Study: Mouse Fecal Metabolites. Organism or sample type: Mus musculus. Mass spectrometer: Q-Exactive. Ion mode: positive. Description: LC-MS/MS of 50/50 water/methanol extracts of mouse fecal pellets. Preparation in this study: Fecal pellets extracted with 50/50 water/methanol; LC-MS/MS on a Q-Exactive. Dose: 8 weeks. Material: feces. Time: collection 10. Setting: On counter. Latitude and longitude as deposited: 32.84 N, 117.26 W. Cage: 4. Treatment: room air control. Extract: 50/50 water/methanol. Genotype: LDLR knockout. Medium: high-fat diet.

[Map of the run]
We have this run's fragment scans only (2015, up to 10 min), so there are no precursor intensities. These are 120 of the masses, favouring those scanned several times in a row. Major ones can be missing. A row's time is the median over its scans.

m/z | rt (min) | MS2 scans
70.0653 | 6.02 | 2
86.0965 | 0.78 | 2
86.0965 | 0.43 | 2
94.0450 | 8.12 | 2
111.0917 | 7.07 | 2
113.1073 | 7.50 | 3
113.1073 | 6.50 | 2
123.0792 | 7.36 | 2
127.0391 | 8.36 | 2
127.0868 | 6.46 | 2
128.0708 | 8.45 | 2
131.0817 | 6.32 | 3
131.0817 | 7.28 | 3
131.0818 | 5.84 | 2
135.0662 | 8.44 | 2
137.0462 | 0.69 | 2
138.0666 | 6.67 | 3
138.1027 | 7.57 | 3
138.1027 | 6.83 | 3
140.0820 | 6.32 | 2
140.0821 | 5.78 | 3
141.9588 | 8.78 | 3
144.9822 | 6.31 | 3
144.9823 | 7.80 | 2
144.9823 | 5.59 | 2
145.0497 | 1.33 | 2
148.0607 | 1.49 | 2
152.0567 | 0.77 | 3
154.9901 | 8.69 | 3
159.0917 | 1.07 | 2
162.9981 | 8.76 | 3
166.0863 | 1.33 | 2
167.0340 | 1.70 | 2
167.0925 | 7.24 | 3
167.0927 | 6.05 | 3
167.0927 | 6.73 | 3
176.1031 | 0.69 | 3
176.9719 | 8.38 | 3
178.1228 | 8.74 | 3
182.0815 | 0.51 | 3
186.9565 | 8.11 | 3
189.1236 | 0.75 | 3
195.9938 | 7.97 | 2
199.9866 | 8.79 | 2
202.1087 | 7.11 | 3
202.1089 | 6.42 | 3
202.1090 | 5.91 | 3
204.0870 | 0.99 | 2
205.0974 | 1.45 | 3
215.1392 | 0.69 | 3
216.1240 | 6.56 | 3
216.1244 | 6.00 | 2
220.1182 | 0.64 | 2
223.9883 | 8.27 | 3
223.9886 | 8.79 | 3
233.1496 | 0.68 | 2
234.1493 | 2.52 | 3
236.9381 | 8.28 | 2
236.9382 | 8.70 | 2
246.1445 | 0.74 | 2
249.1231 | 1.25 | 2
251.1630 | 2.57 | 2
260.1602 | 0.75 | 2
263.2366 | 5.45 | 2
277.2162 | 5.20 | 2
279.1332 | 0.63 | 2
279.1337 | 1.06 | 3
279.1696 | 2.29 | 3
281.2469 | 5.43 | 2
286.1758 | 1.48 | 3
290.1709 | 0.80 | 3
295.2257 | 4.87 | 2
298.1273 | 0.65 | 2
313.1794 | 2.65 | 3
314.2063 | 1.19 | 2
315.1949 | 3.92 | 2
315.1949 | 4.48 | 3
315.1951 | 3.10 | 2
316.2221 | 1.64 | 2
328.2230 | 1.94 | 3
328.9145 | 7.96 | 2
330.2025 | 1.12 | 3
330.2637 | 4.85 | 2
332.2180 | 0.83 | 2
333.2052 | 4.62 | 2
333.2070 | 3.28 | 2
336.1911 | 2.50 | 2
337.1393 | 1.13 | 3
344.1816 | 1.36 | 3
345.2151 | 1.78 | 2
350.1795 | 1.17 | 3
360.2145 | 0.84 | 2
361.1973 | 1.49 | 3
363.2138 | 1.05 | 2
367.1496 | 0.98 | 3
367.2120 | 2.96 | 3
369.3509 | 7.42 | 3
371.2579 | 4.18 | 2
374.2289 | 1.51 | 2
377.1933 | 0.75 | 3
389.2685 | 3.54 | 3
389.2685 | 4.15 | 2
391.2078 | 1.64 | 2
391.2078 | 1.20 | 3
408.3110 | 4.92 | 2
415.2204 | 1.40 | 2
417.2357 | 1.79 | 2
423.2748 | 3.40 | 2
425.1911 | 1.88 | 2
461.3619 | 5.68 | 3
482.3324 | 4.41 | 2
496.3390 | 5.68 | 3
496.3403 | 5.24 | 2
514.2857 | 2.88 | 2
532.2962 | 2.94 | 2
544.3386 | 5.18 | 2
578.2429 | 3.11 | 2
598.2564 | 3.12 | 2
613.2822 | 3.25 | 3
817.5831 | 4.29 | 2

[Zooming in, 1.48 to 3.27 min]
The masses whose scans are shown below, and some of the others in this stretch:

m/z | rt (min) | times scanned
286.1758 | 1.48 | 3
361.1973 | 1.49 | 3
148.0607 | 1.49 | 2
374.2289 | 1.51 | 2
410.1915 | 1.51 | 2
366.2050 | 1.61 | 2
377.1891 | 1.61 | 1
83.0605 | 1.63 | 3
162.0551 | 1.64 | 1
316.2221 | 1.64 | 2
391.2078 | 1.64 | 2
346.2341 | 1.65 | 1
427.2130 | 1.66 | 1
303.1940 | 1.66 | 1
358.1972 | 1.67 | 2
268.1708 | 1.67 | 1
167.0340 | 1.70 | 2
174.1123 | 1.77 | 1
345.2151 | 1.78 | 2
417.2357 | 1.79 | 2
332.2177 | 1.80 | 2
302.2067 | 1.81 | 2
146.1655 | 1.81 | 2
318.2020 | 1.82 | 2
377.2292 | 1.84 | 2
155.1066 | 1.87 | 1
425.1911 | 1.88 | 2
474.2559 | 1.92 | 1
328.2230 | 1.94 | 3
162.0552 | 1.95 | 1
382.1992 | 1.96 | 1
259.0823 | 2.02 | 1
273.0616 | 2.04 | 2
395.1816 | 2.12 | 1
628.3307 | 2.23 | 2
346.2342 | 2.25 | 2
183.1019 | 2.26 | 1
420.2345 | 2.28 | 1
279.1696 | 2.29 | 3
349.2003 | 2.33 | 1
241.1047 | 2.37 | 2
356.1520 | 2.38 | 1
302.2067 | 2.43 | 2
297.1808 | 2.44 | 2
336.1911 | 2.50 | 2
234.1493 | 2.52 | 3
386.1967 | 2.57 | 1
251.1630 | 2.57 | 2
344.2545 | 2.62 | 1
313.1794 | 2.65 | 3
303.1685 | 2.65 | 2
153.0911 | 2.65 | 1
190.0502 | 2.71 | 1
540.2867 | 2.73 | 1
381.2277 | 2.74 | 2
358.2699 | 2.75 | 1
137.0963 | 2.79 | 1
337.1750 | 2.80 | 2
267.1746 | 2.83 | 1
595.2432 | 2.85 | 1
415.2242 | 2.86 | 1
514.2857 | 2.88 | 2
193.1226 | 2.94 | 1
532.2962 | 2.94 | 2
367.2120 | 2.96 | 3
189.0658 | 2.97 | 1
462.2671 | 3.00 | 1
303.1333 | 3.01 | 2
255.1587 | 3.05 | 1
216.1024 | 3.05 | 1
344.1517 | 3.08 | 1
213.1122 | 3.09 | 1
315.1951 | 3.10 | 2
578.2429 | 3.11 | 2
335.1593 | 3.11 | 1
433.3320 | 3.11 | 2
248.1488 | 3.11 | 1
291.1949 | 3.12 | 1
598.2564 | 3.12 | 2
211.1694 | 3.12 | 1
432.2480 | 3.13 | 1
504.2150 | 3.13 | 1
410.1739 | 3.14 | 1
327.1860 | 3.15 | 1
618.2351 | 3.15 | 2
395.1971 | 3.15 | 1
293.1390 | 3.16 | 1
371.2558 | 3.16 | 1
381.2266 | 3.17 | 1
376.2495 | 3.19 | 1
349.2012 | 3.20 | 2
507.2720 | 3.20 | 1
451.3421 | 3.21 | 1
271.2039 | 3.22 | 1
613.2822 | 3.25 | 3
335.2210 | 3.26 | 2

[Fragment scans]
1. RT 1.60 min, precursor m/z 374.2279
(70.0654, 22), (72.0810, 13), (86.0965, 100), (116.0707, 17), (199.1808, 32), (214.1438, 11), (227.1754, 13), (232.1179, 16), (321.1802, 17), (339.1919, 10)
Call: Tentatively Ile-Ile-Glu, CCC(C)C(N)C(=O)NC(C(=O)NC(CCC(=O)O)C(=O)O)C(C)CC or a related isomer (C17H31N3O6, [M+H]+). (p = 0.50).
Fragment ions:
  m/z 70.0654 C4H8N+
  m/z 72.0810 C4H10N+
  m/z 86.0965 C5H12N+
  m/z 116.0707 C5H10NO2+
  m/z 199.1808 C11H23N2O+
  m/z 214.1438 C11H20NO3+
  m/z 227.1754 C12H23N2O2+
  m/z 232.1179 C10H18NO5+
  m/z 321.1802 C17H25N2O4+ (loss of 2 H2O + NH3)
  m/z 339.1919 C17H27N2O5+ (loss of H2O + NH3)
Candidates for C17H31N3O6 [M+H]+, with the chance of each:
  Ile-Ile-Glu, CCC(C)C(N)C(=O)NC(C(=O)NC(CCC(=O)O)C(=O)O)C(C)CC 0.15
  Leu-Leu-Glu, CC(C)CC(N)C(=O)NC(CC(C)C)C(=O)NC(CCC(=O)O)C(=O)O 0.10
  Ile-Leu-Glu, CCC(C)C(N)C(=O)NC(CC(C)C)C(=O)NC(CCC(=O)O)C(=O)O 0.07
  Leu-Ile-Glu, CCC(C)C(NC(=O)C(N)CC(C)C)C(=O)NC(CCC(=O)O)C(=O)O 0.05
  other 0.63

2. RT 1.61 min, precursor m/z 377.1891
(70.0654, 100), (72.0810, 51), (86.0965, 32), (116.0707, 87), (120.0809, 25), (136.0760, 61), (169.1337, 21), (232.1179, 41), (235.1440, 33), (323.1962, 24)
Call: Tentative composition C16H29N2O8+. (p = 0.67).
Fragment ions:
  m/z 70.0654 C4H8N+
  m/z 72.0810 C4H10N+
  m/z 86.0965 C5H12N+
  m/z 116.0707 C5H10NO2+
  m/z 120.0809 C8H10N+
  m/z 136.0760 C8H10NO+
  m/z 169.1337 C9H17N2O+
  m/z 232.1179 C10H18NO5+
  m/z 235.1440 C13H19N2O2+

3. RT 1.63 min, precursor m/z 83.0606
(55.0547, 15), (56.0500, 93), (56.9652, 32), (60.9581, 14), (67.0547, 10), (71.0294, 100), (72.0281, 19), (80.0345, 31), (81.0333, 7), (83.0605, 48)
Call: Tentative composition C4H7N2+. The call may need more than this one scan. Much of the strong signal is not assigned to this ion.

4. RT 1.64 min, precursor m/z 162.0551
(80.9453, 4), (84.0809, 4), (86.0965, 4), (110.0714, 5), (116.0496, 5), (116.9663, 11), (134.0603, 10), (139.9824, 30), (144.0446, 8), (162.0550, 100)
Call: Tentative composition C9H8NO2+. This scan alone may not settle the call.

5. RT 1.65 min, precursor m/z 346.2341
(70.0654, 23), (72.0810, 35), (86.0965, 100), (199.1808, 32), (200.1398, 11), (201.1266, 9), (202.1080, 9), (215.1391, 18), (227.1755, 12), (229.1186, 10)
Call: Tentatively Leu-Leu-Thr, CC(C)CC(N)C(=O)NC(CC(C)C)C(=O)NC(C(=O)O)C(C)O or a related isomer (C16H31N3O5, [M+H]+). (p = 0.50).
Fragment ions:
  m/z 70.0654 C4H8N+
  m/z 72.0810 C4H10N+
  m/z 86.0965 C5H12N+
  m/z 199.1808 C11H23N2O+
  m/z 200.1398 C9H18N3O2+
  m/z 201.1266 C14H17O+
  m/z 202.1080 C9H16NO4+
  m/z 215.1391 C10H19N2O3+
  m/z 227.1755 C12H23N2O2+
  m/z 229.1186 C10H17N2O4+

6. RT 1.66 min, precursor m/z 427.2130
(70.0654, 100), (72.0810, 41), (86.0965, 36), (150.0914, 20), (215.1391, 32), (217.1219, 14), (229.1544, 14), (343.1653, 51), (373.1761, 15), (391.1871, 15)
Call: Fragments with one fitting formula: 86.0965 C5H12N+, 72.0810 C4H10N+, 70.0654 C4H8N+. Possible markers: 86.0965 (leucine or isoleucine immonium), 70.0654 (proline immonium).

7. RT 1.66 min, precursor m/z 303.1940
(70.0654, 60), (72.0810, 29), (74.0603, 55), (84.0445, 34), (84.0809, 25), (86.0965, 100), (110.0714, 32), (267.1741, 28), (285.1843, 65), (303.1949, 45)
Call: Precursor loses H2O to 285.1843, 2 H2O to 267.1741. Fragments with one fitting formula: 86.0965 C5H12N+, 84.0809 C5H10N+, 84.0445 C4H6NO+, 74.0603 C3H8NO+, 72.0810 C4H10N+, 70.0654 C4H8N+. Possible markers: 86.0965 (leucine or isoleucine immonium), 84.0809 (lysine or pipecolate immonium), 84.0445 (glutamate or glutamine fragment).

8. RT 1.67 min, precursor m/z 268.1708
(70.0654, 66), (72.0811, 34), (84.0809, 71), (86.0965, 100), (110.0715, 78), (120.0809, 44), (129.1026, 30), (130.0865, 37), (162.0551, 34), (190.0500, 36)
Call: Fragments with one fitting formula: 120.0809 C8H10N+, 86.0965 C5H12N+, 84.0809 C5H10N+, 72.0811 C4H10N+, 70.0654 C4H8N+. Possible markers: 120.0809 (phenylalanine immonium), 86.0965 (leucine or isoleucine immonium), 84.0809 (lysine or pipecolate immonium).

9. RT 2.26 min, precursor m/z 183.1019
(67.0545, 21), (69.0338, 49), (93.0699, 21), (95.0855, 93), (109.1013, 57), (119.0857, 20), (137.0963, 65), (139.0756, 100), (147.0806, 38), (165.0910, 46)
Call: The ion is C10H15O3+. (p = 1.00).
Fragment ions:
  m/z 67.0545 C5H7+
  m/z 69.0338 C4H5O+
  m/z 93.0699 C7H9+ (loss of C3H6O3)
  m/z 95.0855 C7H11+ (loss of C3H4O3)
  m/z 109.1013 C8H13+ (loss of C2H2O3)
  m/z 119.0857 C9H11+ (loss of CH2O2 + H2O)
  m/z 137.0963 C9H13O+ (loss of CH2O2)
  m/z 139.0756 C8H11O2+ (loss of C2H4O)
  m/z 147.0806 C10H11O+ (loss of 2 H2O)
  m/z 165.0910 C10H13O2+ (loss of H2O)

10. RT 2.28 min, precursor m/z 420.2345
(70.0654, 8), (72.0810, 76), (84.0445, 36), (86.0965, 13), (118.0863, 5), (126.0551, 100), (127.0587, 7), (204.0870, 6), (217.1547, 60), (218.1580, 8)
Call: Tentative composition C18H34N3O8+. (p = 0.52).
Fragment ions:
  m/z 70.0654 C4H8N+
  m/z 72.0810 C4H10N+
  m/z 84.0445 C4H6NO+
  m/z 86.0965 C5H12N+
  m/z 118.0863 C5H12NO2+
  m/z 126.0551 C6H8NO2+
  m/z 204.0870 C8H14NO5+
  m/z 217.1547 C10H21N2O3+

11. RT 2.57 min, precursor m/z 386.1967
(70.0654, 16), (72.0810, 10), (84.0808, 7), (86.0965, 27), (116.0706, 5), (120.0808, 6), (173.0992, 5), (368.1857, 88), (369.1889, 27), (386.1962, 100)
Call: Precursor loses H2O to 368.1857. Fragments with one fitting formula: 120.0808 C8H10N+, 116.0706 C5H10NO2+, 86.0965 C5H12N+, 84.0808 C5H10N+, 72.0810 C4H10N+, 70.0654 C4H8N+. Possible markers: 86.0965 (leucine or isoleucine immonium), 70.0654 (proline immonium).

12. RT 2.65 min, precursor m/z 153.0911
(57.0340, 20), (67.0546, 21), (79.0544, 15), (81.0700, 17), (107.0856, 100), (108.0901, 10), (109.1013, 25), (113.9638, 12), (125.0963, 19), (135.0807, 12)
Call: The ion is C9H13O2+. (p = 1.00).
Fragment ions:
  m/z 57.0340 C3H5O+ (loss of C6H8O)
  m/z 67.0546 C5H7+ (loss of C4H6O2)
  m/z 79.0544 C6H7+ (loss of C3H6O2)
  m/z 81.0700 C6H9+ (loss of C3H4O2)
  m/z 107.0856 C8H11+ (loss of CH2O2)
  m/z 109.1013 C8H13+ (loss of CO2)
  m/z 125.0963 C8H13O+ (loss of CO)
  m/z 135.0807 C9H11O+ (loss of H2O)

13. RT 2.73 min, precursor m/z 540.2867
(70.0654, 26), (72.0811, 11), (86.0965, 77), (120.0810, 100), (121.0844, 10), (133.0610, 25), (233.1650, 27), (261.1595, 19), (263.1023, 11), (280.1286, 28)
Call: The ion is C28H38N5O6+. (p = 0.95).
Fragment ions:
  m/z 70.0654 C4H8N+
  m/z 72.0811 C4H10N+
  m/z 86.0965 C5H12N+
  m/z 120.0810 C8H10N+
  m/z 133.0610 C4H9N2O3+
  m/z 233.1650 C14H21N2O+
  m/z 261.1595 C15H21N2O2+
  m/z 263.1023 C13H15N2O4+
  m/z 280.1286 C13H18N3O4+

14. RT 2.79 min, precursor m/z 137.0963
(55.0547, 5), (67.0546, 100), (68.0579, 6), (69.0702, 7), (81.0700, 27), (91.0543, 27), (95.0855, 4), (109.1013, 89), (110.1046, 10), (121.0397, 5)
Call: The ion is C9H13O+. (p = 0.99).
Fragment ions:
  m/z 55.0547 C4H7+ (loss of C5H6O)
  m/z 67.0546 C5H7+ (loss of C4H6O)
  m/z 69.0702 C5H9+ (loss of C4H4O)
  m/z 81.0700 C6H9+ (loss of C3H4O)
  m/z 91.0543 C7H7+ (loss of C2H6O)
  m/z 95.0855 C7H11+ (loss of C2H2O)
  m/z 109.1013 C8H13+ (loss of CO)

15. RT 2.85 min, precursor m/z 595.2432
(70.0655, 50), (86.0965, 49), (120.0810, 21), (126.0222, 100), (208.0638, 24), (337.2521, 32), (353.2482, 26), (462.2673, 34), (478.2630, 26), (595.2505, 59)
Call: Fragments with one fitting formula: 120.0810 C8H10N+, 86.0965 C5H12N+, 70.0655 C4H8N+. Possible markers: 120.0810 (phenylalanine immonium), 86.0965 (leucine or isoleucine immonium), 70.0655 (proline immonium).

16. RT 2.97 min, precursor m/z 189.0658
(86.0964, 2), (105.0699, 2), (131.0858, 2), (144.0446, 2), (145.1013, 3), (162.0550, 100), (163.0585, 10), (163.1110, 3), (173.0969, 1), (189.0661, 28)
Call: C10H9N2O2+; most likely C10H8N2O2 as [M+H]+. No structure assigned. (p = 0.97).
Fragment ions:
  m/z 162.0550 C9H8NO2+ (loss of HCN)
  m/z 189.0661 precursor
Candidates for C10H8N2O2 [M+H]+, with the chance of each:
  4-oxo-1H-quinoline-2-carboxamide, NC(=O)c1cc(=O)c2ccccc2[nH]1 0.09
  8-hydroxyquinoline-2-carboxamide, NC(=O)c1ccc2cccc(O)c2n1 0.07
  other 0.84

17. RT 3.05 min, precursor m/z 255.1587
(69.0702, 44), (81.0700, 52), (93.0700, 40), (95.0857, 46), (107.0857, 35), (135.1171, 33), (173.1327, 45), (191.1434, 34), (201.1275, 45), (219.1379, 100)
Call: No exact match. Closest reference: FA 18:2;O3 ([M+H-H2O]+ 311.2217), shifted by -56.0626 (-C4H8). (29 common, 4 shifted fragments) That gives C14H23O4+. The formula is firmer than the structure.
Fragment ions:
  m/z 69.0702 C5H9+
  m/z 81.0700 C6H9+
  m/z 93.0700 C7H9+
  m/z 95.0857 C7H11+
  m/z 107.0857 C8H11+
  m/z 135.1171 C10H15+
  m/z 173.1327 C13H17+
  m/z 201.1275 C14H17O+ (loss of 3 H2O)
  m/z 219.1379 C14H19O2+ (loss of 2 H2O)

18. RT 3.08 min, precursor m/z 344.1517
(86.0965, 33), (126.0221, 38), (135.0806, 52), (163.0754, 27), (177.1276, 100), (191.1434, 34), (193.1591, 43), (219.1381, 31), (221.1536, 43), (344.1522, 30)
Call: C16H26NO5S+; most likely C16H25NO5S as [M+H]+. No structure assigned. This scan alone may not settle the call. (p = 0.75).
Fragment ions:
  m/z 86.0965 C5H12N+
  m/z 126.0221 C2H8NO3S+
  m/z 135.0806 C9H11O+
  m/z 163.0754 C10H11O2+
  m/z 177.1276 C12H17O+
  m/z 191.1434 C13H19O+
  m/z 193.1591 C13H21O+
  m/z 219.1381 C14H19O2+
  m/z 221.1536 C14H21O2+
  m/z 344.1522 precursor

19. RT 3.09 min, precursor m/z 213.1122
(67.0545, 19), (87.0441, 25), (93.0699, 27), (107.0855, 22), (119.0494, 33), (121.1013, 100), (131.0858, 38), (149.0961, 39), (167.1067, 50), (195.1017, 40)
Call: Precursor loses H2O to 195.1017, CH2O2 to 167.1067, CH2O2 + H2O to 149.0961, C6H10O4 to 67.0545. Fragments with one fitting formula: 121.1013 C9H13+, 107.0855 C8H11+, 93.0699 C7H9+, 87.0441 C4H7O2+, 67.0545 C5H7+.

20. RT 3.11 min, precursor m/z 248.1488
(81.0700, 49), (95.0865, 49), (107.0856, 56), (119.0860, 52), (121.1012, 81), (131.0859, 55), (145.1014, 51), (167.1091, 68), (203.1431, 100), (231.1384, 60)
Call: C11H22NO5+; most likely C11H18O5 as [M+NH4]+. No structure assigned. Much of the strong signal is not assigned to this ion.

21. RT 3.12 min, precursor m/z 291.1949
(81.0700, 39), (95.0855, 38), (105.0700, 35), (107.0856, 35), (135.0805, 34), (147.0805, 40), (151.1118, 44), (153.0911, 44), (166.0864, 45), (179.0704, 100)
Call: Fragments with one fitting formula: 107.0856 C8H11+, 105.0700 C8H9+, 95.0855 C7H11+, 81.0700 C6H9+.

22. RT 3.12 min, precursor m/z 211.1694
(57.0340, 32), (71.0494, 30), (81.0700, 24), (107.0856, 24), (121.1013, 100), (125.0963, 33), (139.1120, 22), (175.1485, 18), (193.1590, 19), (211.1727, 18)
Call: C13H23O2+; most likely C13H22O2 as [M+H]+. No structure assigned. (p = 0.86).
Fragment ions:
  m/z 57.0340 C3H5O+
  m/z 71.0494 C4H7O+
  m/z 81.0700 C6H9+
  m/z 107.0856 C8H11+
  m/z 121.1013 C9H13+ (loss of C4H10O2)
  m/z 125.0963 C8H13O+ (loss of C5H10O)
  m/z 139.1120 C9H15O+ (loss of C4H8O)
  m/z 175.1485 C13H19+ (loss of 2 H2O)
  m/z 193.1590 C13H21O+ (loss of H2O)

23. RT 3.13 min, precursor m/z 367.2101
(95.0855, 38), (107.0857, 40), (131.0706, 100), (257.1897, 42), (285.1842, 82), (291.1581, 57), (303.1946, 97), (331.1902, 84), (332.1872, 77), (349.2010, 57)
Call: Precursor loses H2O to 349.2010, 2 H2O to 331.1902, CH2O2 + H2O to 303.1946. Fragments with one fitting formula: 107.0857 C8H11+, 95.0855 C7H11+.

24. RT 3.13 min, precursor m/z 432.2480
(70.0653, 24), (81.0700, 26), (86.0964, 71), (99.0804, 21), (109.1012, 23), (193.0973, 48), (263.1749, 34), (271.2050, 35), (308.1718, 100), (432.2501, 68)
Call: Fragments with one fitting formula: 109.1012 C8H13+, 86.0964 C5H12N+, 81.0700 C6H9+, 70.0653 C4H8N+. Possible markers: 86.0964 (leucine or isoleucine immonium), 70.0653 (proline immonium). Formula candidates: C23H34N3O5+ 0.09.

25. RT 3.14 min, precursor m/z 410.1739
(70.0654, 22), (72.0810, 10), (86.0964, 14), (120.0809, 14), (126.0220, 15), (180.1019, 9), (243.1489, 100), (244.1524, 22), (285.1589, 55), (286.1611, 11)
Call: Tentative composition C19H28N3O5S+. (p = 0.58).
Fragment ions:
  m/z 70.0654 C4H8N+
  m/z 72.0810 C4H10N+
  m/z 86.0964 C5H12N+
  m/z 120.0809 C8H10N+
  m/z 126.0220 C2H8NO3S+
  m/z 180.1019 C10H14NO2+
  m/z 243.1489 C15H19N2O+
  m/z 285.1589 C17H21N2O2+

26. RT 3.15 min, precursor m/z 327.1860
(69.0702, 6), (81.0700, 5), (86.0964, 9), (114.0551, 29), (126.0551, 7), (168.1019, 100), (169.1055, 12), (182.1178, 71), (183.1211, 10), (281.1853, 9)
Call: Fragments with one fitting formula: 114.0551 C5H8NO2+, 86.0964 C5H12N+, 81.0700 C6H9+, 69.0702 C5H9+.

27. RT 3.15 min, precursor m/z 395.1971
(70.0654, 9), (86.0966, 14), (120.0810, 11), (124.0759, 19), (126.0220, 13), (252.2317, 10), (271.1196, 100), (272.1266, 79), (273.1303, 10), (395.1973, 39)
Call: Tentative composition C23H27N2O4+. (p = 0.81).
Fragment ions:
  m/z 70.0654 C4H8N+
  m/z 86.0966 C5H12N+
  m/z 120.0810 C8H10N+
  m/z 124.0759 C7H10NO+
  m/z 271.1196 C16H17NO3+•
  m/z 272.1266 C16H18NO3+
  m/z 395.1973 precursor

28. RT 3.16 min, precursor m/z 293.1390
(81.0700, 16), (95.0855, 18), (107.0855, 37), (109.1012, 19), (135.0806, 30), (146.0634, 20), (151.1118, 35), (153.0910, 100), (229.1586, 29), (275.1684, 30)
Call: Tentative composition C16H21O5+. This scan alone may not settle the call. (p = 0.74).
Fragment ions:
  m/z 81.0700 C6H9+
  m/z 95.0855 C7H11+
  m/z 107.0855 C8H11+
  m/z 109.1012 C8H13+
  m/z 135.0806 C9H11O+
  m/z 151.1118 C10H15O+
  m/z 153.0910 C9H13O2+

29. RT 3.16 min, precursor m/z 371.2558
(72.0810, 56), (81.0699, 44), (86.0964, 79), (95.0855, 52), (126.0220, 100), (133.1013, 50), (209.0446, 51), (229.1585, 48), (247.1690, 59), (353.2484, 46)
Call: Fragments with one fitting formula: 133.1013 C10H13+, 95.0855 C7H11+, 86.0964 C5H12N+, 81.0699 C6H9+, 72.0810 C4H10N+. Possible markers: 86.0964 (leucine or isoleucine immonium).

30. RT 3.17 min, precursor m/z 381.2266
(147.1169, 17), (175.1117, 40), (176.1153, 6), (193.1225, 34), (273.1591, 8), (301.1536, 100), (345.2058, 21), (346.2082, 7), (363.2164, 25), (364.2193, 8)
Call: Tentative composition C21H33O6+. This ion alone may not settle the call. (p = 0.77).
Fragment ions:
  m/z 147.1169 C11H15+
  m/z 175.1117 C12H15O+
  m/z 193.1225 C12H17O2+
  m/z 345.2058 C21H29O4+ (loss of 2 H2O)
  m/z 363.2164 C21H31O5+ (loss of H2O)

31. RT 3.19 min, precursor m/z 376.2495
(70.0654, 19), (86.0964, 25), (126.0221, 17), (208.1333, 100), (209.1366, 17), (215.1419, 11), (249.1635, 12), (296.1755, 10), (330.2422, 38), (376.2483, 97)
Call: Tentative composition C22H34NO4+. (p = 0.80).
Fragment ions:
  m/z 70.0654 C4H8N+
  m/z 86.0964 C5H12N+
  m/z 208.1333 C12H18NO2+
  m/z 215.1419 C15H19O+
  m/z 249.1635 C19H21+
  m/z 296.1755 C20H24O2+•
  m/z 330.2422 C21H32NO2+ (loss of CH2O2)
  m/z 376.2483 precursor

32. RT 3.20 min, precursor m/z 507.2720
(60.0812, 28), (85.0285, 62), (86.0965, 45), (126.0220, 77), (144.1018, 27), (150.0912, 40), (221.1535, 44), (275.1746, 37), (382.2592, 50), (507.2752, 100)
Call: C23H43N2O8S+; most likely C23H42N2O8S as [M+H]+. No structure assigned. (p = 0.74).
Fragment ions:
  m/z 60.0812 C3H10N+
  m/z 85.0285 C4H5O2+
  m/z 86.0965 C5H12N+
  m/z 126.0220 C2H8NO3S+
  m/z 144.1018 C7H14NO2+
  m/z 150.0912 C9H12NO+
  m/z 221.1535 C14H21O2+
  m/z 275.1746 C16H23N2O2+
  m/z 382.2592 C21H36NO5+
  m/z 507.2752 precursor
Candidates for C23H42N2O8S [M+H]+, with the chance of each:
  C[N+](C)(C)CC(CC(=O)[O-])OC(=O)CCCCCCCC=CCCCC(=O)NCCS(=O)(=O)O (in silico) 0.11
  other 0.89

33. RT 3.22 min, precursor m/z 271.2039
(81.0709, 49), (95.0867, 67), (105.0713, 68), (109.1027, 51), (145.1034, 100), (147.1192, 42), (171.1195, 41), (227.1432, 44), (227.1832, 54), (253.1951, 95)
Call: Fragments with one fitting formula: 95.0867 C7H11+, 81.0709 C6H9+.

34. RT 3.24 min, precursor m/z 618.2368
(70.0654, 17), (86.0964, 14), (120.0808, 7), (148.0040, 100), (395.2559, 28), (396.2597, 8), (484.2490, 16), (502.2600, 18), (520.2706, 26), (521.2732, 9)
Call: Tentatively 3-Sulfocholyltaurine, CC(CCC(=O)NCCS(=O)(=O)O)C1CCC2C3C(O)CC4CC(OS(=O)(=O)O)CCC4(C)C3CC(O)C12C or a related isomer (C26H45NO10S2, [M+Na]+). (p = 0.51).
Fragment ions:
  m/z 70.0654 C4H8N+
  m/z 86.0964 C5H12N+
  m/z 120.0808 C8H10N+
  m/z 520.2706 C26H43NNaO6S+ (loss of H2O4S)
Candidates for C26H45NO10S2 [M+Na]+, with the chance of each:
  3-Sulfocholyltaurine, CC(CCC(=O)NCCS(=O)(=O)O)C1CCC2C3C(O)CC4CC(OS(=O)(=O)O)CCC4(C)C3CC(O)C12C 0.14
  CC(CCC(=O)NCCS(=O)(=O)O)C1CCC2C3C(OS(=O)(=O)O)CC4CC(O)CCC4(C)C3CC(O)C12C 0.04
  other 0.82

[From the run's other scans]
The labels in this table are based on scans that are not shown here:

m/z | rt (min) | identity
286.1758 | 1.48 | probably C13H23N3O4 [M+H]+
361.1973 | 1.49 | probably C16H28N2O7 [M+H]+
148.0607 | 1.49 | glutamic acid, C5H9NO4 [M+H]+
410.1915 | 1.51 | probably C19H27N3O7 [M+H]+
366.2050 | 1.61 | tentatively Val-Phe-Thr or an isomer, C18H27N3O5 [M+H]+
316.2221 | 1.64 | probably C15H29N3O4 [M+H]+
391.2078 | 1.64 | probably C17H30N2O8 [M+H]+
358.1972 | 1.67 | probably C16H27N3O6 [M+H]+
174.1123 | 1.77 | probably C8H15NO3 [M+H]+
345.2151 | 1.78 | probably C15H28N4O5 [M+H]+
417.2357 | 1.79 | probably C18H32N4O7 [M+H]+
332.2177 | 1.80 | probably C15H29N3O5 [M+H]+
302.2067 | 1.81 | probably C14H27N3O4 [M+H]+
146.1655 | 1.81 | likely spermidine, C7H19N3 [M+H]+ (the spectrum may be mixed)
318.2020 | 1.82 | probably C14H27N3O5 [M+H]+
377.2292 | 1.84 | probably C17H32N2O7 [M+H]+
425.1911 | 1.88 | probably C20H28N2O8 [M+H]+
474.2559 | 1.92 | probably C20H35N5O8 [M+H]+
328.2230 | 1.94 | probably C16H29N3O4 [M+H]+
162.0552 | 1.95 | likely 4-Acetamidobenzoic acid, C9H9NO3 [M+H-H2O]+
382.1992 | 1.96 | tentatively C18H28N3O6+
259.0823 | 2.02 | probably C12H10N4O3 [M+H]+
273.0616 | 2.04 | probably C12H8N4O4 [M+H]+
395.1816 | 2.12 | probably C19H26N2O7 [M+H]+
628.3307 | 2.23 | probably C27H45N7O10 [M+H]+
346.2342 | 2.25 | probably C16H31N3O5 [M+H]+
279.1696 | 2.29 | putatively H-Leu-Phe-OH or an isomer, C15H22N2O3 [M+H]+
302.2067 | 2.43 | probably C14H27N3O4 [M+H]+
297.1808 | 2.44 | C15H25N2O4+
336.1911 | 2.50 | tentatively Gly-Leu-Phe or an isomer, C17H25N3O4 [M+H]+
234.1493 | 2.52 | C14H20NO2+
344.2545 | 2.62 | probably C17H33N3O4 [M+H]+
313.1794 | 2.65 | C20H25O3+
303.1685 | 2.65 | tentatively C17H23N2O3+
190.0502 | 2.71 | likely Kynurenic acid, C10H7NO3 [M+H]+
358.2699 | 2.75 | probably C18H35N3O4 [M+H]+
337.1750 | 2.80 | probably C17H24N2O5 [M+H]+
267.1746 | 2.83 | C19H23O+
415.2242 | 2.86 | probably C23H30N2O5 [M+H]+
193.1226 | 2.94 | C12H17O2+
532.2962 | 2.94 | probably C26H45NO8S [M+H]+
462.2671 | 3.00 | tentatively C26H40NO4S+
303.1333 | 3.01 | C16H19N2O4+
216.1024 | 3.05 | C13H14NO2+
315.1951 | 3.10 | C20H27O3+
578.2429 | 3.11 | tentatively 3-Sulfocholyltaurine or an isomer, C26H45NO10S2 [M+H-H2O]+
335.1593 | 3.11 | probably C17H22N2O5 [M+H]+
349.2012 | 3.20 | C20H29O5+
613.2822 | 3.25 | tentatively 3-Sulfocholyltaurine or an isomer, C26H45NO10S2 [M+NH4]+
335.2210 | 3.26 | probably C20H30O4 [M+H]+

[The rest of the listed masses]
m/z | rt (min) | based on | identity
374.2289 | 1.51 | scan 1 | tentatively Ile-Ile-Glu or an isomer, C17H31N3O6 [M+H]+
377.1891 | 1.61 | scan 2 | tentatively C16H29N2O8+
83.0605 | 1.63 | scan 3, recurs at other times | tentatively C4H7N2+ (the spectrum may be mixed) (perhaps background, or a peak's tail)
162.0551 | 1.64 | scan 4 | tentatively C9H8NO2+
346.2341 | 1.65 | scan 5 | tentatively Leu-Leu-Thr or an isomer, C16H31N3O5 [M+H]+
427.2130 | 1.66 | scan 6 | no label
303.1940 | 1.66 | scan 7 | no label
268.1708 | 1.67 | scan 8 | no label
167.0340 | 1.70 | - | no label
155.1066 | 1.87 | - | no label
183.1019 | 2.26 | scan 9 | C10H15O3+
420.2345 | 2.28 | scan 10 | tentatively C18H34N3O8+
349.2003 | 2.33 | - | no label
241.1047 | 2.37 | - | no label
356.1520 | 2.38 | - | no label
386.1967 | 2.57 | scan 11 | no label
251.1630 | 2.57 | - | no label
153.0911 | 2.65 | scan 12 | C9H13O2+
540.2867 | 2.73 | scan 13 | C28H38N5O6+
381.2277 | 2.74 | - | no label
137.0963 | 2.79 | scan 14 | C9H13O+
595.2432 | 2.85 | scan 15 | no label
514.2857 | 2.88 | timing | probably [M+H-H2O]+ of the molecule that gives 532.2962 (C26H45NO8S)
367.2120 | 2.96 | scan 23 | no label
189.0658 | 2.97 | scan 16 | probably C10H8N2O2 [M+H]+
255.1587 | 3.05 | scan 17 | C14H23O4+
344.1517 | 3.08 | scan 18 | probably C16H25NO5S [M+H]+
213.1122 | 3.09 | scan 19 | no label
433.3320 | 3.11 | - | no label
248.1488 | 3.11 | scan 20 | probably C11H18O5 [M+NH4]+ (the spectrum may be mixed)
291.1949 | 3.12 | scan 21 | no label
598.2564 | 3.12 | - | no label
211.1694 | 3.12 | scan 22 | probably C13H22O2 [M+H]+
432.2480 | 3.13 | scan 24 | no label
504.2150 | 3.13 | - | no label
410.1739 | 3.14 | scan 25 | tentatively C19H28N3O5S+
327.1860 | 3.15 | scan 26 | no label
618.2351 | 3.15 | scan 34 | tentatively 3-Sulfocholyltaurine or an isomer, C26H45NO10S2 [M+Na]+
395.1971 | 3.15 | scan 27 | tentatively C23H27N2O4+
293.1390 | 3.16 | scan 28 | tentatively C16H21O5+
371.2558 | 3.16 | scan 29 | no label
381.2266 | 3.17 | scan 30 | tentatively C21H33O6+
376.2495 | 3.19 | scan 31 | tentatively C22H34NO4+
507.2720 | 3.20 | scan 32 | probably C23H42N2O8S [M+H]+
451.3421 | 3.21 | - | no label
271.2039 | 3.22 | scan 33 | no label

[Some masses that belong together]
- At 2.94 min, 2 masses probably come from one molecule, C26H45NO8S: 532.2962 [M+H]+ and 514.2857 [M+H-H2O]+.